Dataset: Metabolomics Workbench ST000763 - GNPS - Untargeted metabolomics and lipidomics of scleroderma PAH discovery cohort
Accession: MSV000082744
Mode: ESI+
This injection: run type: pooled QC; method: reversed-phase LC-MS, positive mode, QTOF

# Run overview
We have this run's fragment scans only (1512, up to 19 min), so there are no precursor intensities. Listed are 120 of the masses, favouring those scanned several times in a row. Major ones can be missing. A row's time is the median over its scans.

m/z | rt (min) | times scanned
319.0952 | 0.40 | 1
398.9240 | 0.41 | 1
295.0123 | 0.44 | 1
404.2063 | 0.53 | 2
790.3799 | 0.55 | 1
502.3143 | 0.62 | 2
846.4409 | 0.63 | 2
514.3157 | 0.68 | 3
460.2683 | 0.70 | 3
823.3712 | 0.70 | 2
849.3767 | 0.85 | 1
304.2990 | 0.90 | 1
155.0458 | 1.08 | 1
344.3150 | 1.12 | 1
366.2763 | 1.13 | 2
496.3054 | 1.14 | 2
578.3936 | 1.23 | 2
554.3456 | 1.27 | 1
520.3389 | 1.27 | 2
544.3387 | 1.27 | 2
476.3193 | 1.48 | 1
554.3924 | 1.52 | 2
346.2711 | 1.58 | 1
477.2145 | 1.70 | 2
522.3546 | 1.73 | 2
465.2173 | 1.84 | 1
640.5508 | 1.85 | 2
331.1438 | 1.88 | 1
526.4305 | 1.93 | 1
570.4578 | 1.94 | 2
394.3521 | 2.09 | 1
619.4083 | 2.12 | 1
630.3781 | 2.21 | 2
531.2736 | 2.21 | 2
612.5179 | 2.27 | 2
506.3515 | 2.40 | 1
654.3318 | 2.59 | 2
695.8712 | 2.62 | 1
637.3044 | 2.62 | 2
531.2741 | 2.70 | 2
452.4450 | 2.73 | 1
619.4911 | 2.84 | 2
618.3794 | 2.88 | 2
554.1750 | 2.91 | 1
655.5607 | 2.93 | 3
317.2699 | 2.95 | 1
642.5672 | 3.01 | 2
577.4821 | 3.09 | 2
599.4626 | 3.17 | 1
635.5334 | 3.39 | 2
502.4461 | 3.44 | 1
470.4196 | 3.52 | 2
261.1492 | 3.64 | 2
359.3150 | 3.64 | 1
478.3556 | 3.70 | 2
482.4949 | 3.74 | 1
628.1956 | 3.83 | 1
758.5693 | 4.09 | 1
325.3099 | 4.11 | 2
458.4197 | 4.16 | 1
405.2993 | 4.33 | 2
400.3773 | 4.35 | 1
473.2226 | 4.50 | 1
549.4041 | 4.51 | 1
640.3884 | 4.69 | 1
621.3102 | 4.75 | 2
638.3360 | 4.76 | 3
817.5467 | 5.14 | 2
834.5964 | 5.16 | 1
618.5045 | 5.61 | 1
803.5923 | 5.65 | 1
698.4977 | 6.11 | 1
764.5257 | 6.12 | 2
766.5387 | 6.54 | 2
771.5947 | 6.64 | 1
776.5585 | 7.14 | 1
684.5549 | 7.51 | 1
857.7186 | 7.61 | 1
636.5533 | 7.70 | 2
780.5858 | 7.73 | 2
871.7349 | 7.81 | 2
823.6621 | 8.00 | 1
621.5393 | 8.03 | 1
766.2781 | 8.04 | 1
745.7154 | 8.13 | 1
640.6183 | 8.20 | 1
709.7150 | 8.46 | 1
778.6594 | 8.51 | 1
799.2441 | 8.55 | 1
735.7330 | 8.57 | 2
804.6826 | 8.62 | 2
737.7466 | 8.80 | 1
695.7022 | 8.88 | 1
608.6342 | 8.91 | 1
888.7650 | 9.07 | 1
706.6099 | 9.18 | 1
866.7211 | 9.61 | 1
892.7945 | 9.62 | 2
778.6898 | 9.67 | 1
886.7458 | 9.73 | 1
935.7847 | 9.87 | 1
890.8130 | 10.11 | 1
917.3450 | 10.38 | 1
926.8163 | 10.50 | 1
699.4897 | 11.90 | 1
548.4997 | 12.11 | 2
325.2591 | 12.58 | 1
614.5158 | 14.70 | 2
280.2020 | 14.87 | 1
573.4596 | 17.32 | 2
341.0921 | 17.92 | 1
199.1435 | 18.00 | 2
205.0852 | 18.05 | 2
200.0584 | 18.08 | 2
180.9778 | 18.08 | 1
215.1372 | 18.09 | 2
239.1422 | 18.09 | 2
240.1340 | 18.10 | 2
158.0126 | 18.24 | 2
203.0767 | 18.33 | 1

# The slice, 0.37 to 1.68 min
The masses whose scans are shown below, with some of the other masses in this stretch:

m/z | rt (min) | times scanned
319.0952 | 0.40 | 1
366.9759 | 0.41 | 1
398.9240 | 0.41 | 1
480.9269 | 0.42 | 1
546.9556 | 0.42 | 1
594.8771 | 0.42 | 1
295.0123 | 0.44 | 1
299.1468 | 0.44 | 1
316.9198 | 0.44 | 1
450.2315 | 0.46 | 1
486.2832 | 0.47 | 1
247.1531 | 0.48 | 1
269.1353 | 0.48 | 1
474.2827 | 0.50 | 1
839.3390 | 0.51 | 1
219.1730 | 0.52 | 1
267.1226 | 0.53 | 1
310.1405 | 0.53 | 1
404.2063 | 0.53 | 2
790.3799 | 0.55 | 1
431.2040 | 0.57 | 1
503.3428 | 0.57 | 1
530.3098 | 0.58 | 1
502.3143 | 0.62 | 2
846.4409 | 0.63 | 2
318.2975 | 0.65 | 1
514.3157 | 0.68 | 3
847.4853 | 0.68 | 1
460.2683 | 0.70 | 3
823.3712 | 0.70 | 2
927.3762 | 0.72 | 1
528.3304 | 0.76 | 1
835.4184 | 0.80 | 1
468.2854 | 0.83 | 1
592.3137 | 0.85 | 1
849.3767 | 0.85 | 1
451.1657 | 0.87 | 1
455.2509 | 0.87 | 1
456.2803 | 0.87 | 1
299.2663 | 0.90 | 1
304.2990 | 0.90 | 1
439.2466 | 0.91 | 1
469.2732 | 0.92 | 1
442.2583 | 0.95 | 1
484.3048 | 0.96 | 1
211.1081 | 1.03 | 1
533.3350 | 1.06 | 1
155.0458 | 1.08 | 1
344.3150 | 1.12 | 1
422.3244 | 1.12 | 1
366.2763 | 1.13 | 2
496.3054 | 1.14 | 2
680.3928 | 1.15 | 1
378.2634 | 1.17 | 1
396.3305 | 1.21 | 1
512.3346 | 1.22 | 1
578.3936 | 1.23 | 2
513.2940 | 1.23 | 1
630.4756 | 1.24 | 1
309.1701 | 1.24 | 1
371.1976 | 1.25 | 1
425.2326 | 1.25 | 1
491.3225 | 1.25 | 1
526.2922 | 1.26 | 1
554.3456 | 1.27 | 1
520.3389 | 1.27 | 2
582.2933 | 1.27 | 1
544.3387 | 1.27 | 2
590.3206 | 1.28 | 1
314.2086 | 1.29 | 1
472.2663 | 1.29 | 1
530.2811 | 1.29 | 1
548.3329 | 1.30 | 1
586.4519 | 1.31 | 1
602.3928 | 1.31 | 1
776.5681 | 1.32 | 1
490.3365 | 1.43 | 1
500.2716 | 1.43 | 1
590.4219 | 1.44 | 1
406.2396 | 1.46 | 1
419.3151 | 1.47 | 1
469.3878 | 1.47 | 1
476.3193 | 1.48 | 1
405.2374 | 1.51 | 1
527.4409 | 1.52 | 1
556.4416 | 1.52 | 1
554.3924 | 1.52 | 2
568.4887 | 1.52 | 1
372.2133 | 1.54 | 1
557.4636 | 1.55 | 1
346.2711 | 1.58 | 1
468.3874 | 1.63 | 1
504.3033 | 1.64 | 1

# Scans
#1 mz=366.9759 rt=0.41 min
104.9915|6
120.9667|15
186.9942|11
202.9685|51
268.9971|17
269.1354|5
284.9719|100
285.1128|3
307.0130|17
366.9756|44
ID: Reads as inorganic or metal-containing ion.

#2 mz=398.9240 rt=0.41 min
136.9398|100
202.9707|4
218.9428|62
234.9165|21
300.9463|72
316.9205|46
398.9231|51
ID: Reads as inorganic or metal-containing ion.

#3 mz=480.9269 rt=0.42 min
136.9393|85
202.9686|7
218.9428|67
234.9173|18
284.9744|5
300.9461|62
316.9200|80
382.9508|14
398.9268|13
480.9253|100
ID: Reads as inorganic or metal-containing ion.

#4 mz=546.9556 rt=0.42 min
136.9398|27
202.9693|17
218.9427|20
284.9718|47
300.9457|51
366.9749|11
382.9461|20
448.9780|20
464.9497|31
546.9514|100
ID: Reads as inorganic or metal-containing ion.

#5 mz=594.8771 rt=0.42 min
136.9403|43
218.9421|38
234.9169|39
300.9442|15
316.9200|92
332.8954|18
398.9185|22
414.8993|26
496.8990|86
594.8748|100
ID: Reads as inorganic or metal-containing ion.

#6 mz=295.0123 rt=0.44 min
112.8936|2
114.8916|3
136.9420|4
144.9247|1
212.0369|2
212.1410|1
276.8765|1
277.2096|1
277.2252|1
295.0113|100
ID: Reads as inorganic or metal-containing ion. This scan alone may not settle the call.

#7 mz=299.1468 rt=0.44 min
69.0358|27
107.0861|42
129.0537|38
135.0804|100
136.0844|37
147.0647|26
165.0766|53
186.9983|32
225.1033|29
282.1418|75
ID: Low-mass fragments fit 107.0861 C8H11+.

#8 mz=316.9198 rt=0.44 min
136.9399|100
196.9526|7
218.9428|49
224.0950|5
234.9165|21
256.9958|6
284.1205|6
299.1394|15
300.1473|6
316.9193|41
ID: Probably not a sample metabolite as such: salt cluster ion, C4H9O8PNaK2+.

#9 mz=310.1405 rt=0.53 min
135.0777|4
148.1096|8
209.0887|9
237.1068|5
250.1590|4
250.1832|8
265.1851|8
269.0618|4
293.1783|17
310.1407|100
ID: Tentative composition C17H19F3NO+.

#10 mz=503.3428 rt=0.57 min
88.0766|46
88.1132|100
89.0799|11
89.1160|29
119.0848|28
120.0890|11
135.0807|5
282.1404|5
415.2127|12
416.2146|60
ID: Low-mass fragments fit 119.0848 C9H11+, 88.0766 C4H10NO+.

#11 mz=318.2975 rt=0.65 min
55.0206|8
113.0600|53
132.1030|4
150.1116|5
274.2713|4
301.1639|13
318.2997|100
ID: Tentative composition C18H40NO3+.
Peak assignments:
- m/z 318.2997 C18H40NO3+ (precursor)
- m/z 150.1116 C6H16NO3+
- m/z 113.0600 C6H9O2+

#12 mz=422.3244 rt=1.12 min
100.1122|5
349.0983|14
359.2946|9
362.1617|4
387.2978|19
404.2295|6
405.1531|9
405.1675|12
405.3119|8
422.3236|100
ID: Low-mass fragments fit 100.1122 C6H14N+.

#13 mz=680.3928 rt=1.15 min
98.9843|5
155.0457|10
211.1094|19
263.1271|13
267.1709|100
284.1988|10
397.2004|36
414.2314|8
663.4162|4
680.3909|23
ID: Tentative formulas, best first: C36H59NO9P+, score 0.34; C35H58N3O8S+, score 0.18.

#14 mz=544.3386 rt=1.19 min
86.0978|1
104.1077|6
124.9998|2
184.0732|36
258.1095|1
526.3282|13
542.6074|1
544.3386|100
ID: Level 3: LPC 20:4 | C28H50NO7P | [M+H]+.
Peak assignments:
- m/z 544.3386 C28H51NO7P+ (precursor)
- m/z 526.3282 C28H49NO6P+
- m/z 184.0732 C5H15NO4P+
- m/z 124.9998 C2H6O4P+
- m/z 104.1077 C5H14NO+

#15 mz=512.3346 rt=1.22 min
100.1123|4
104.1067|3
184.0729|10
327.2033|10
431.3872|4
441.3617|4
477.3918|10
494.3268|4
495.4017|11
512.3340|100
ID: Ion formula C24H51NO8P+; adduct and structure open. This scan alone may not settle the call.

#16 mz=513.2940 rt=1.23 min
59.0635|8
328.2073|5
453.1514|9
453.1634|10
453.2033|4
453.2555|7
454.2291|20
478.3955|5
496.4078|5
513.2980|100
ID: No annotation.

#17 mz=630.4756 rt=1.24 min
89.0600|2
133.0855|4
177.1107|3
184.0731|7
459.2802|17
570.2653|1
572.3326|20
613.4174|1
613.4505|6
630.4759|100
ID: Losses from the precursor: NH3 to 613.4505. Low-mass fragments fit 89.0600 C4H9O2+.

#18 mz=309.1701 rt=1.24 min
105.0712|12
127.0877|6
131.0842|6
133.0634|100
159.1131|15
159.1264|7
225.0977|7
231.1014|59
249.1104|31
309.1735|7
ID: Tentative composition C17H25O5+. This scan alone may not settle the call.

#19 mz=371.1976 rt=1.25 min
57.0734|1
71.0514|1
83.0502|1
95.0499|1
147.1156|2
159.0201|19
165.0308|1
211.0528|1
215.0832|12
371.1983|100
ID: Reads as metal adduct ion.

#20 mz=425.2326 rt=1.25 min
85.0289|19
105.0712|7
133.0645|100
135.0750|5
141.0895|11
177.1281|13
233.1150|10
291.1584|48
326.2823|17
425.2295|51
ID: Tentative composition C26H33O5+. This scan alone may not settle the call.
Peak assignments:
- m/z 425.2295 C26H33O5+ (precursor)
- m/z 291.1584 C17H23O4+
- m/z 177.1281 C12H17O+
- m/z 133.0645 C9H9O+
- m/z 85.0289 C4H5O2+

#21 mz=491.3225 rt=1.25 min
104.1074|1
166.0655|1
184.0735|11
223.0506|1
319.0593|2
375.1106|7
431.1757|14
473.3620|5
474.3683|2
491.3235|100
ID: Tentative composition C24H48N2O6P+.

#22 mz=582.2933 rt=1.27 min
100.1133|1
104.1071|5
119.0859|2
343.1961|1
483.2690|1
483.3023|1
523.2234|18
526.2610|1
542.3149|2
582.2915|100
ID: Comes out with scan 14, and together they fit one molecule, C28H50NO7P, as [M+H]+ there and [M+K]+ here. Without that clue: Low-mass fragments fit 119.0859 C9H11+, 104.1071 C5H14NO+. Possible markers: 104.1071 (choline).

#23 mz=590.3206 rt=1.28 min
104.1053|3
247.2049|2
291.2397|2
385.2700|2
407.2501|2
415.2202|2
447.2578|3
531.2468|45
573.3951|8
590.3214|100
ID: Likely the lipid LPC 22:6 (C30H50NO7P, [M+Na]+).
Peak assignments:
- m/z 590.3214 C30H50NNaO7P+ (precursor)
- m/z 531.2468 C27H41NaO7P+
- m/z 415.2202 C19H37NaO6P+

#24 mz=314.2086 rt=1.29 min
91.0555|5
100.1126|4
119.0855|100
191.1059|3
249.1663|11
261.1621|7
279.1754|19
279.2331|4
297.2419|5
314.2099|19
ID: Ion C20H28NO2+, likely [M+NH4]+ of C20H24O2; structure open.
Peak assignments:
- m/z 314.2099 C20H28NO2+ (precursor)
- m/z 279.1754 C20H23O+
- m/z 261.1621 C20H21+
- m/z 119.0855 C9H11+

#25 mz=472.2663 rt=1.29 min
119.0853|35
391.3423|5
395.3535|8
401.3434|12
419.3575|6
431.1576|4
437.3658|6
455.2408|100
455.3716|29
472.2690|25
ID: Losses from the precursor: NH3 to 455.2408. Low-mass fragments fit 119.0853 C9H11+. Tentative formulas, best first: C27H38NO6+, score 0.16; C22H38N3O8+, score 0.14.

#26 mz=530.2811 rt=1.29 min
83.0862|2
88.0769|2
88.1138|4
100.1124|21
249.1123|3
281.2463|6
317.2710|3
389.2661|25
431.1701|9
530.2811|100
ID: Low-mass fragments fit 100.1124 C6H14N+, 83.0862 C6H11+.

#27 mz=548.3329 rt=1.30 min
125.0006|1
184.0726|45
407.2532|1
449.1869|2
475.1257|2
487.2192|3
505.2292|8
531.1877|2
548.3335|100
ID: Tentative composition C27H51NO8P+.
Peak assignments:
- m/z 548.3335 C27H51NO8P+ (precursor)
- m/z 184.0726 C5H15NO4P+

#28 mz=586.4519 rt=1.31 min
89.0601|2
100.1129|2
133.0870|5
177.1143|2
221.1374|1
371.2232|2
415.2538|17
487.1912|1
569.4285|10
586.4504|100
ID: Tentatively CCCCCCCCCCCOCCOCCOCCOCCOCCOCCOCCOCCOCCO or a related isomer (C29H60O10, [M+NH4]+). Class: Organooxygen compounds.
Peak assignments:
- m/z 586.4504 C29H64NO10+ (precursor)
- m/z 569.4285 C29H61O10+
- m/z 415.2538 C18H39O10+
- m/z 221.1374 C10H21O5+
- m/z 177.1143 C11H15NO+•
- m/z 89.0601 C4H9O2+
Structure candidates for C29H60O10 [M+NH4]+, most likely first:
- CCCCCCCCCCCOCCOCCOCCOCCOCCOCCOCCOCCOCCO, p=0.24
- CCCCCCCCCC(C)OCCOCCOCCOCCOCCOCCOCCOCCOCCO (in silico), p=0.05
- not listed, p=0.71

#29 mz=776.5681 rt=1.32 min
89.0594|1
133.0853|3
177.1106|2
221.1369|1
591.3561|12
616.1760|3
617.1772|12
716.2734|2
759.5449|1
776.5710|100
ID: Losses from the precursor: NH3 to 759.5449. Low-mass fragments fit 89.0594 C4H9O2+.

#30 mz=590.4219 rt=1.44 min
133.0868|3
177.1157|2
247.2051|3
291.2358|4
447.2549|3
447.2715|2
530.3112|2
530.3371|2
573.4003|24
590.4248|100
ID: Ion C31H60NO9+, likely [M+NH4]+ of C31H56O9; structure open. This scan alone may not settle the call.
Peak assignments:
- m/z 590.4248 C31H60NO9+ (precursor)
- m/z 573.4003 C31H57O9+
- m/z 247.2051 C17H27O+
Structure candidates for C31H56O9 [M+NH4]+, most likely first:
- CCCCCCCCCc1ccc(OCCOCCOCCOCCOCCOCCOCCOCCO)cc1, p=0.43
- not listed, p=0.57

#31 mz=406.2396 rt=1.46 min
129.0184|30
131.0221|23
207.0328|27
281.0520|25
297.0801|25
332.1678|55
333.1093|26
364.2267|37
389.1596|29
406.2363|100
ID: Reads as siloxane background ion. This scan alone may not settle the call.

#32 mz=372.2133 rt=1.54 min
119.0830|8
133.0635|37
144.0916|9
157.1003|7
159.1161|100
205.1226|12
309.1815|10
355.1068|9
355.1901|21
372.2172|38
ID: Low-mass fragments fit 159.1161 C12H15+, 157.1003 C12H13+.

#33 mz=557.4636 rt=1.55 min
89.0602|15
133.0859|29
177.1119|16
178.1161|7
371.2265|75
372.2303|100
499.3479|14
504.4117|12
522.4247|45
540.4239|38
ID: Losses from the precursor: H2O + NH3 to 522.4247. Low-mass fragments fit 89.0602 C4H9O2+. Possible markers: 89.0602 (polyethylene glycol unit).

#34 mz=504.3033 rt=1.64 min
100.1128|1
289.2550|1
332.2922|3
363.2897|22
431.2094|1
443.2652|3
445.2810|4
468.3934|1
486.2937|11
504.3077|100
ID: Losses from the precursor: H2O to 486.2937. Low-mass fragments fit 100.1128 C6H14N+. Tentative formulas, best first: C27H42N3O6+, score 0.09.

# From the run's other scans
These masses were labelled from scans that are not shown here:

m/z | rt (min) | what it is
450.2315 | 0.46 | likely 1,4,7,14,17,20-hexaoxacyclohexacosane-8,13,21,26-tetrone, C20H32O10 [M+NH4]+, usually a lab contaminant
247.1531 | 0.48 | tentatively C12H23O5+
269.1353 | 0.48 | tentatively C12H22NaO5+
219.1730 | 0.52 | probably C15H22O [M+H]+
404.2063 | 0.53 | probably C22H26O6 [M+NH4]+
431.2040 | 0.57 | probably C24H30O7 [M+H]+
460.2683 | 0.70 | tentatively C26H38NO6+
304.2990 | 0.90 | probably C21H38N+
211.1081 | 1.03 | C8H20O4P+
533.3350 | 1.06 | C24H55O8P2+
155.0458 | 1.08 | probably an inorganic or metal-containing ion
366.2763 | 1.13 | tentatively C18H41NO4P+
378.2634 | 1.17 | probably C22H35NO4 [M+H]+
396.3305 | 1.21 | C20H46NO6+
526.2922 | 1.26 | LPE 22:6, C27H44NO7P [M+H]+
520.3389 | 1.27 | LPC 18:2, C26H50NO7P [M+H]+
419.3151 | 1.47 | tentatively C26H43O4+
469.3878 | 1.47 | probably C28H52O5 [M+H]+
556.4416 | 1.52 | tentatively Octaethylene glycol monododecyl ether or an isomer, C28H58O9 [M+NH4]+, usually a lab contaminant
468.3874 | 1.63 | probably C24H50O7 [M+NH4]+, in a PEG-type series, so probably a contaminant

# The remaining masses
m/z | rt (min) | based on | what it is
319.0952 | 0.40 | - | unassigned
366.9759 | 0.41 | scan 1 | probably an inorganic or metal-containing ion
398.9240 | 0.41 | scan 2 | probably an inorganic or metal-containing ion
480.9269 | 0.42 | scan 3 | probably an inorganic or metal-containing ion
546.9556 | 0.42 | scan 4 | probably an inorganic or metal-containing ion
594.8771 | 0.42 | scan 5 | probably an inorganic or metal-containing ion
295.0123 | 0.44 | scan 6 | probably an inorganic or metal-containing ion
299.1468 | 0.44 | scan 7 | unassigned
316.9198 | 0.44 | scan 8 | probably a salt cluster ion
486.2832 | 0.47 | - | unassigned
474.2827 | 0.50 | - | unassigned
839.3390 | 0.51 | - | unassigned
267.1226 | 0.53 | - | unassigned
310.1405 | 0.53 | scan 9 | tentatively C17H19F3NO+
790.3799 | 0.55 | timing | probably [2M+NH4]+ of the molecule that gives 404.2063 (C22H26O6)
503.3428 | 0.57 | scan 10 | unassigned
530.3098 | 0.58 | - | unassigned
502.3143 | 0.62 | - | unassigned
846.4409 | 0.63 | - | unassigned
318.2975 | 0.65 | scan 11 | tentatively C18H40NO3+
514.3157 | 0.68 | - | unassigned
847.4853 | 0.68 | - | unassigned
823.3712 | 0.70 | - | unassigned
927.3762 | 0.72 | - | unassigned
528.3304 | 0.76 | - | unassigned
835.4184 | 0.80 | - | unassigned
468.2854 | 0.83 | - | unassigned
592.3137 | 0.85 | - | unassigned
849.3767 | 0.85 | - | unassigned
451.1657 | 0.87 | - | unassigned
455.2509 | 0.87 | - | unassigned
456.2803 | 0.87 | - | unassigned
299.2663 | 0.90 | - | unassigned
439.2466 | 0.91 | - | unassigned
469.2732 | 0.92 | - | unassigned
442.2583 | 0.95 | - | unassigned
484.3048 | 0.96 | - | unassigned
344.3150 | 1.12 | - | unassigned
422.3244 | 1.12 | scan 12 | unassigned
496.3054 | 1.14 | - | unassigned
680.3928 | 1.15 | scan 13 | unassigned
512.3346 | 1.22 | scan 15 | probably C24H51NO8P+
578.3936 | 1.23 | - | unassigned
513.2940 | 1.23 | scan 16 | unassigned
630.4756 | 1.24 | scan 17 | unassigned
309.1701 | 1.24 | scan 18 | tentatively C17H25O5+
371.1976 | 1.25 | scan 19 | probably a metal adduct ion
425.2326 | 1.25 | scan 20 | tentatively C26H33O5+
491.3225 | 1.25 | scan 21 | tentatively C24H48N2O6P+
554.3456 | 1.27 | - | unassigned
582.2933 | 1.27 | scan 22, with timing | probably [M+K]+ of the molecule that gives 544.3387 (LPC 20:4)
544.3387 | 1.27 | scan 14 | LPC 20:4, C28H50NO7P [M+H]+
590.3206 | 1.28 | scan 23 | likely LPC 22:6, C30H50NO7P [M+Na]+
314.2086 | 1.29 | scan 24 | probably C20H24O2 [M+NH4]+
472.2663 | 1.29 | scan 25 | unassigned
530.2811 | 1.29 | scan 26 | unassigned
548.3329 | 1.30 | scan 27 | tentatively C27H51NO8P+
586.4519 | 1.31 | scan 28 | tentatively CCCCCCCCCCCOCCOCCOCCOCCOCCOCCOCCOCCOCCO or an isomer, C29H60O10 [M+NH4]+, usually a lab contaminant
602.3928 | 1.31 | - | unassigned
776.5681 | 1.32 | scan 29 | unassigned
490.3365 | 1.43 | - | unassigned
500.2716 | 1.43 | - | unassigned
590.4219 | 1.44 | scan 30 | probably C31H56O9 [M+NH4]+
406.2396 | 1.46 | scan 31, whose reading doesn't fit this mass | unassigned
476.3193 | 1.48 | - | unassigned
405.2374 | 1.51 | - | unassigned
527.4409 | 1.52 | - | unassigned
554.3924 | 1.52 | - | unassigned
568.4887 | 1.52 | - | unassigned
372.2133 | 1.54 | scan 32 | unassigned
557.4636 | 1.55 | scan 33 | unassigned
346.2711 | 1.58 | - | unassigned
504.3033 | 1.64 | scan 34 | unassigned

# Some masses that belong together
- At 0.53 min, 2 masses probably come from one molecule, C22H26O6: 404.2063 [M+NH4]+ and 790.3799 [2M+NH4]+.
- At 1.27 min, 2 masses probably come from one molecule, LPC 20:4 (C28H50NO7P): 544.3387 [M+H]+ and 582.2933 [M+K]+.